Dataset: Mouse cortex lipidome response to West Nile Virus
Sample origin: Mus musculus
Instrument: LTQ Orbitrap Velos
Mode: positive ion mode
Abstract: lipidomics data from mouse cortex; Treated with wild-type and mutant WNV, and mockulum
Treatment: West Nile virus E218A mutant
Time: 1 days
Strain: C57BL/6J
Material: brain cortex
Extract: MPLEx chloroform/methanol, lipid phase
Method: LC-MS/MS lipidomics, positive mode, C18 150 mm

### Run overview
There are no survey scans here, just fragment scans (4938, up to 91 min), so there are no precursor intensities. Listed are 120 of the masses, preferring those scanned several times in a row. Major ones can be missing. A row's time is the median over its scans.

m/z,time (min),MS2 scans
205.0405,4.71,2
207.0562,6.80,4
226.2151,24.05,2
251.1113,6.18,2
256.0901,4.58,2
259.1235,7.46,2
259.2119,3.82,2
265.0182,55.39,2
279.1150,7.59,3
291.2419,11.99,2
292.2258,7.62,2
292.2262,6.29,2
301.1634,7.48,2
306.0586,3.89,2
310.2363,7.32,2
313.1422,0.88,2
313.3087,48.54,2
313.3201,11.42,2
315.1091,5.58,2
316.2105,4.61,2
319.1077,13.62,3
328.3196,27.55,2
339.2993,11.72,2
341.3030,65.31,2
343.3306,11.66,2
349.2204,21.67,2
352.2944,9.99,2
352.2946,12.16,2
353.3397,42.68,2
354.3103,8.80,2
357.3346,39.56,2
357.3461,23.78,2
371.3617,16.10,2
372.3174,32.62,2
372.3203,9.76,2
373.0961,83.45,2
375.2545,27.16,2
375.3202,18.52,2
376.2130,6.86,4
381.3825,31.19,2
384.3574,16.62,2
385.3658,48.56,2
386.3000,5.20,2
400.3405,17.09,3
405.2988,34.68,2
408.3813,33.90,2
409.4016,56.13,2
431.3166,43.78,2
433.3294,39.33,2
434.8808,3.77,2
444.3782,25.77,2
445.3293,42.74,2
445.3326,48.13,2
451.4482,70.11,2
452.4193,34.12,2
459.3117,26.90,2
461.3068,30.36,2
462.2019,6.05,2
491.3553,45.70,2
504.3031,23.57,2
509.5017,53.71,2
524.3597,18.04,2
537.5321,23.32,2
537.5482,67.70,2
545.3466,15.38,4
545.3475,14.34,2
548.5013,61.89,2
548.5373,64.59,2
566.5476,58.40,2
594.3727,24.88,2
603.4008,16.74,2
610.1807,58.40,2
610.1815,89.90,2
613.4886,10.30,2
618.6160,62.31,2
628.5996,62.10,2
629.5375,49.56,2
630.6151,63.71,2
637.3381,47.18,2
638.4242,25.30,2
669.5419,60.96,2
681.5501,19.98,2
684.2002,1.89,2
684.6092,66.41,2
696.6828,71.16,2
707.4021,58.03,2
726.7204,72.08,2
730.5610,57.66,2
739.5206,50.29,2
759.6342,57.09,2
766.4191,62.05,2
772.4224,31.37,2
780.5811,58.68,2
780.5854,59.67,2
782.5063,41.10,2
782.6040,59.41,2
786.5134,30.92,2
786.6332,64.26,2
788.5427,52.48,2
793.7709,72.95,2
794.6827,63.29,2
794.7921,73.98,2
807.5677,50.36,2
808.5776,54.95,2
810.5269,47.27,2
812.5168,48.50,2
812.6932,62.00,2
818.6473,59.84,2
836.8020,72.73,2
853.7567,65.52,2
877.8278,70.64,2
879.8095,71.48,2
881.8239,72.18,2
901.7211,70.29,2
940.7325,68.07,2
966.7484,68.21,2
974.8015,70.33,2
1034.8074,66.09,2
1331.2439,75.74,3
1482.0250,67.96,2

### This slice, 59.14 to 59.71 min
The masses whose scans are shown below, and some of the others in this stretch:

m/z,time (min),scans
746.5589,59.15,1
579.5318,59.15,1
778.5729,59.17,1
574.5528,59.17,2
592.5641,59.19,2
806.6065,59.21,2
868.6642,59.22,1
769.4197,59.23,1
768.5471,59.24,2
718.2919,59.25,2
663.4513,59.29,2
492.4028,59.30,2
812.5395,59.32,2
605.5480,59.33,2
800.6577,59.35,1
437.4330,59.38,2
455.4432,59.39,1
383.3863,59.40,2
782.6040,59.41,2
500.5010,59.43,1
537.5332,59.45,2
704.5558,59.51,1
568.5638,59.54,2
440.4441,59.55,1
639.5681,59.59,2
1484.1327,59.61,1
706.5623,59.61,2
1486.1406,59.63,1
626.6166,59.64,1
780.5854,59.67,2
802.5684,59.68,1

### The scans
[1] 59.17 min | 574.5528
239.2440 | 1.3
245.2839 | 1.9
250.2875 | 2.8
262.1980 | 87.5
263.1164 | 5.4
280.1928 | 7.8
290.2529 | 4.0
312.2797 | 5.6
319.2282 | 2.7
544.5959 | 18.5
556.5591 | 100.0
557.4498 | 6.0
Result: Ion formula probably C38H72NO2+. This scan alone may not settle the call. Much of the strong signal is not assigned to this ion.

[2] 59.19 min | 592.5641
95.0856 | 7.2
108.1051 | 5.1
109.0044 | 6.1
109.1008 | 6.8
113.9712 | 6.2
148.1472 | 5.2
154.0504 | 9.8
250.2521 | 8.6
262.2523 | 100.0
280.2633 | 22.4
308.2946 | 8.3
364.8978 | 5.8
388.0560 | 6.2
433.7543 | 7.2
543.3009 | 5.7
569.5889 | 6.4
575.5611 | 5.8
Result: Tentatively the lipid Cer 38:2;O2 (C38H73NO3, [M+H]+). Estimated probability 0.67.
Fragment ions: 95.0856 C7H11+; 109.1008 C8H13+; 250.2521 C17H32N+; 262.2523 C18H32N+; 280.2633 C18H34NO+; 308.2946 C20H38NO+

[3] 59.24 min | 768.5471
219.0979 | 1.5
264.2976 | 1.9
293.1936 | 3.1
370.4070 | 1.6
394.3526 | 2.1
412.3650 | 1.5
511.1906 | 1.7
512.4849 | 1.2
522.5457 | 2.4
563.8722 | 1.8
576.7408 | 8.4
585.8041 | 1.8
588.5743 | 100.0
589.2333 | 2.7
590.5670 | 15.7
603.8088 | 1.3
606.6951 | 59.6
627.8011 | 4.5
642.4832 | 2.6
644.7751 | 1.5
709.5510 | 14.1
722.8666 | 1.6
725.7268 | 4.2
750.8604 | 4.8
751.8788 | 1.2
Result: [M+Na]+ of PE 36:1, C41H80NO8P. This scan alone may not settle the call. Estimated probability 0.90.
Fragment ions: 709.5510 C40H79NaO6P+ (loss of CHNO2)

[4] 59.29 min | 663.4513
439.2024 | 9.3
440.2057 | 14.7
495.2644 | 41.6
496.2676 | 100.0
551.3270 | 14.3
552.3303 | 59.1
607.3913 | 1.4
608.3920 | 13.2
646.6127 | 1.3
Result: Likely Tris(2,4-di-tert-butylphenyl)phosphate, CC(C)(C)c1ccc(OP(=O)(Oc2ccc(C(C)(C)C)cc2C(C)(C)C)Oc2ccc(C(C)(C)C)cc2C(C)(C)C)c(C(C)(C)C)c1 (C42H63O4P, [M+H]+). Much of the strong signal is not assigned to this ion.

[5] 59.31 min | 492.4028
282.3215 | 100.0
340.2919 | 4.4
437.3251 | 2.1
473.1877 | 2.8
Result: Ion formula probably C30H54NO4+. This scan alone may not settle the call. Much of the strong signal is not assigned to this ion.

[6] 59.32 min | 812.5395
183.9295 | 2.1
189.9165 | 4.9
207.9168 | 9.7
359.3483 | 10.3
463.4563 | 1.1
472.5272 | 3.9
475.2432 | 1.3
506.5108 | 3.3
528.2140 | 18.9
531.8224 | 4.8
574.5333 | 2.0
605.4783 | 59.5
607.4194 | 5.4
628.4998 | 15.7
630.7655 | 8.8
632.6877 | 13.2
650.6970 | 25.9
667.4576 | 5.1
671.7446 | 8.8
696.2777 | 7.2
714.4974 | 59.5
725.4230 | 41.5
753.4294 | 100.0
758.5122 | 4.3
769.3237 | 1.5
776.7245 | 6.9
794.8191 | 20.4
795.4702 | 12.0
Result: Ion formula probably C44H79NO10P+.

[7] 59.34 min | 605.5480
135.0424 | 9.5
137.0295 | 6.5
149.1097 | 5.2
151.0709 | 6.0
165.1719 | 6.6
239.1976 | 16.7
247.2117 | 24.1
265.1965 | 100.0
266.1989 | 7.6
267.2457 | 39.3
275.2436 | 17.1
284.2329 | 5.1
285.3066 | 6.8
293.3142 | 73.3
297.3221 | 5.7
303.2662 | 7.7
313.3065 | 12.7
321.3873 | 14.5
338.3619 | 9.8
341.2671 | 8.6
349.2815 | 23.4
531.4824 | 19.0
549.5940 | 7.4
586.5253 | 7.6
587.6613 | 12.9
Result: Ion formula C39H73O4+; adduct and structure open. This scan alone may not settle the call.

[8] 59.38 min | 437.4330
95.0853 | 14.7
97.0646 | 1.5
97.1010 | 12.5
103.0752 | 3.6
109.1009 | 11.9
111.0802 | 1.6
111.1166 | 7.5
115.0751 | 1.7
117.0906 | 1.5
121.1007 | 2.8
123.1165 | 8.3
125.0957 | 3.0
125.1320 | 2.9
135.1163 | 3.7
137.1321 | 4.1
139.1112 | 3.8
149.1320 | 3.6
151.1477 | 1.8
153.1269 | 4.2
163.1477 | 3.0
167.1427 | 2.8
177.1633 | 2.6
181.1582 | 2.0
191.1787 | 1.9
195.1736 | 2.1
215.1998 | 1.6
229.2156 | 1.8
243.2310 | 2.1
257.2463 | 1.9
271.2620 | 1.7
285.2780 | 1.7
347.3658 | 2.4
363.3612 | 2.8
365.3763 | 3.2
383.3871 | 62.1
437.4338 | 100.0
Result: Ion formula probably C29H57O2+. This ion alone may not settle the call. Estimated probability 0.68.
Fragment ions: 95.0853 C7H11+; 97.1010 C7H13+; 103.0752 C5H11O2+; 109.1009 C8H13+; 111.1166 C8H15+; 121.1007 C9H13+; 123.1165 C9H15+; 125.0957 C8H13O+; 125.1320 C9H17+; 135.1163 C10H15+; 137.1321 C10H17+; 139.1112 C9H15O+; 149.1320 C11H17+; 153.1269 C10H17O+; 163.1477 C12H19+; 167.1427 C11H19O+; 177.1633 C13H21+; 363.3612 C25H47O+ (loss of C4H10O); 365.3763 C25H49O+ (loss of C4H8O); 383.3871 C25H51O2+ (loss of C4H6); 437.4338 precursor

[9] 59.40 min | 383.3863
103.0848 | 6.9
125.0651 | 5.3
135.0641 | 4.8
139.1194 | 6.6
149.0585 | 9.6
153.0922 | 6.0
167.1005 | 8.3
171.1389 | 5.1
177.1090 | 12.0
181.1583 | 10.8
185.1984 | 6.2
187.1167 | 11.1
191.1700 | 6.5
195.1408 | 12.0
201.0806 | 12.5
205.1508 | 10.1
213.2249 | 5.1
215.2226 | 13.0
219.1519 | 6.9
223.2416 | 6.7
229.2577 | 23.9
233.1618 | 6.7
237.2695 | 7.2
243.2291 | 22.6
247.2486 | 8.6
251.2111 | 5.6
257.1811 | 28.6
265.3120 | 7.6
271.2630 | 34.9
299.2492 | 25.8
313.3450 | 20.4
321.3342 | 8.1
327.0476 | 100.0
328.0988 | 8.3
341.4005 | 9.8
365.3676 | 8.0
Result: Ion formula probably C25H51O2+. Much of the strong signal is not assigned to this ion.

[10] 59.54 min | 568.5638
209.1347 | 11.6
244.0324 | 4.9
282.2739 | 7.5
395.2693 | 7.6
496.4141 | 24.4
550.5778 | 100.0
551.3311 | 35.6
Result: Ion formula probably C36H74NO3+.

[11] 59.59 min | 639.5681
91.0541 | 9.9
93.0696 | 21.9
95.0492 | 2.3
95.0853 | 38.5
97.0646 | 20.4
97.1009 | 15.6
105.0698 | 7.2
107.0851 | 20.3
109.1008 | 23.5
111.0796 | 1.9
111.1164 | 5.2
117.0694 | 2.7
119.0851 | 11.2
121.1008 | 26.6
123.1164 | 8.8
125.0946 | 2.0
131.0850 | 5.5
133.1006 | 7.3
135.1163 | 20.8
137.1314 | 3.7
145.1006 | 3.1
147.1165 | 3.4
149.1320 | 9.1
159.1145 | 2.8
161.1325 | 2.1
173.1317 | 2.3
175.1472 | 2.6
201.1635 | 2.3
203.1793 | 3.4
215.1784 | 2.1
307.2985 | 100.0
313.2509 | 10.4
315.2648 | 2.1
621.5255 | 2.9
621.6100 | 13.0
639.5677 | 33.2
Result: Ion formula probably C43H75O3+.
Fragment ions: 91.0541 C7H7+; 93.0696 C7H9+; 95.0853 C7H11+; 97.0646 C6H9O+; 97.1009 C7H13+; 105.0698 C8H9+; 107.0851 C8H11+; 109.1008 C8H13+; 111.1164 C8H15+; 119.0851 C9H11+; 121.1008 C9H13+; 123.1164 C9H15+; 131.0850 C10H11+; 133.1006 C10H13+; 135.1163 C10H15+; 149.1320 C11H17+; 307.2985 C21H39O+; 313.2509 C22H33O+; 639.5677 precursor

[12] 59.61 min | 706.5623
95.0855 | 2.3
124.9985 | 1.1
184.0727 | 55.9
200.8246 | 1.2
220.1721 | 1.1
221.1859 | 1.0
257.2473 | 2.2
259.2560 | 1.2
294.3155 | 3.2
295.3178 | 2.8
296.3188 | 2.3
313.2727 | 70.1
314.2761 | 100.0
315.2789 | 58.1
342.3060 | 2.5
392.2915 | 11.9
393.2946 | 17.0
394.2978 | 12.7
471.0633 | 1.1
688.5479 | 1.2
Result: Ion formula probably C39H79NO7P+. What was isolated is the M+2 isotope of that ion. Estimated probability 0.62.

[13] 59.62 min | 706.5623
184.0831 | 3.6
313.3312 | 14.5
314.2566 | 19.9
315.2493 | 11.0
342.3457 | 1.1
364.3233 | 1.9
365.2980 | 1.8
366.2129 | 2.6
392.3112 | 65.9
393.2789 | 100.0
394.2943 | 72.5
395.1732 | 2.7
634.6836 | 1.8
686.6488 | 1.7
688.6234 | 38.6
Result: Ion formula probably C39H79NO7P+. What was isolated is the M+2 isotope of that ion.

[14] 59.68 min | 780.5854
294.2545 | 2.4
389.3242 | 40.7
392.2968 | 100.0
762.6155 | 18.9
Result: Ion formula probably C45H83NO7P+.

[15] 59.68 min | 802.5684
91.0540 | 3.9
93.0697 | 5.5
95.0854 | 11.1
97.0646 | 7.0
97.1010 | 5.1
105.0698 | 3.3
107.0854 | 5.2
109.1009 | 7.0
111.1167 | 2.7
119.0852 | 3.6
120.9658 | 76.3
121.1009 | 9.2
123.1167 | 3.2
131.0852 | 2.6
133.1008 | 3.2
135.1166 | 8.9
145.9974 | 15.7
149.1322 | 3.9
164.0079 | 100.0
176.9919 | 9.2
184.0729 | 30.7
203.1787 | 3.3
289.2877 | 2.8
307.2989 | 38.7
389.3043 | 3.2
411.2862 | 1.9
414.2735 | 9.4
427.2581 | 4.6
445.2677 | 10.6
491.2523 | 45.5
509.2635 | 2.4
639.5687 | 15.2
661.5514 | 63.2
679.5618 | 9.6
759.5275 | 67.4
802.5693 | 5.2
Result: Ion formula probably C45H82NNaO7P+. Estimated probability 0.88. Class: Glycerophospholipids.
Fragment ions: 93.0697 C7H9+; 95.0854 C7H11+; 97.0646 C6H9O+; 97.1010 C7H13+; 107.0854 C8H11+; 109.1009 C8H13+; 121.1009 C9H13+; 135.1166 C10H15+; 145.9974 C2H6NNaO3P+; 164.0079 C2H8NNaO4P+; 176.9919 C3H7NaO5P+; 307.2989 C21H39O+; 414.2735 C20H42NNaO4P+; 445.2677 C21H43NaO6P+; 491.2523 C25H41NaO6P+; 661.5514 C43H74NaO3+; 759.5275 C43H77NaO7P+ (loss of C2H5N); 802.5693 precursor

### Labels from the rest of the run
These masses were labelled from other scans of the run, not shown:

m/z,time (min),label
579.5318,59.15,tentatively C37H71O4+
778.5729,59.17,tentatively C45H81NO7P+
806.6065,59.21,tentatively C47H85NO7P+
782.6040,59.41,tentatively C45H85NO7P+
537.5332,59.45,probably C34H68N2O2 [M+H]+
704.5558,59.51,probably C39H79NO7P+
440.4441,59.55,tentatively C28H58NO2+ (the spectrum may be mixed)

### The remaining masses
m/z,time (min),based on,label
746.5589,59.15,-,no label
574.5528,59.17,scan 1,tentatively C38H72NO2+ (the spectrum may be mixed)
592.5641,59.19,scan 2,"tentatively Cer 38:2;O2, C38H73NO3 [M+H]+"
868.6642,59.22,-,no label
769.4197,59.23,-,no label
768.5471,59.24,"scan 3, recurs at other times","likely PE 36:1, C41H80NO8P [M+Na]+ (perhaps background, or a peak's tail)"
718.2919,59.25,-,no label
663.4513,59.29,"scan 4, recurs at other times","likely Tris(2,4-di-tert-butylphenyl)phosphate, C42H63O4P [M+H]+ (the spectrum may be mixed), usually a lab contaminant (perhaps background, or a peak's tail)"
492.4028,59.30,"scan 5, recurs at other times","tentatively C30H54NO4+ (the spectrum may be mixed) (perhaps background, or a peak's tail)"
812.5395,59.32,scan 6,tentatively C44H79NO10P+
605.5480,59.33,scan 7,probably C39H73O4+
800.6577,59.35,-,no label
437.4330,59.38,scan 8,tentatively C29H57O2+
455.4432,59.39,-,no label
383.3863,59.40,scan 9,tentatively C25H51O2+ (the spectrum may be mixed)
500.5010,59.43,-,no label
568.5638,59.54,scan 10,tentatively C36H74NO3+
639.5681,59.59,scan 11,tentatively C43H75O3+
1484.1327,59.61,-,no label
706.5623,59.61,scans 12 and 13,perhaps an isotope peak of C39H79NO7P+
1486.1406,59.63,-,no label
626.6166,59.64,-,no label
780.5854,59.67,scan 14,tentatively C45H83NO7P+
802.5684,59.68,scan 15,tentatively C45H82NNaO7P+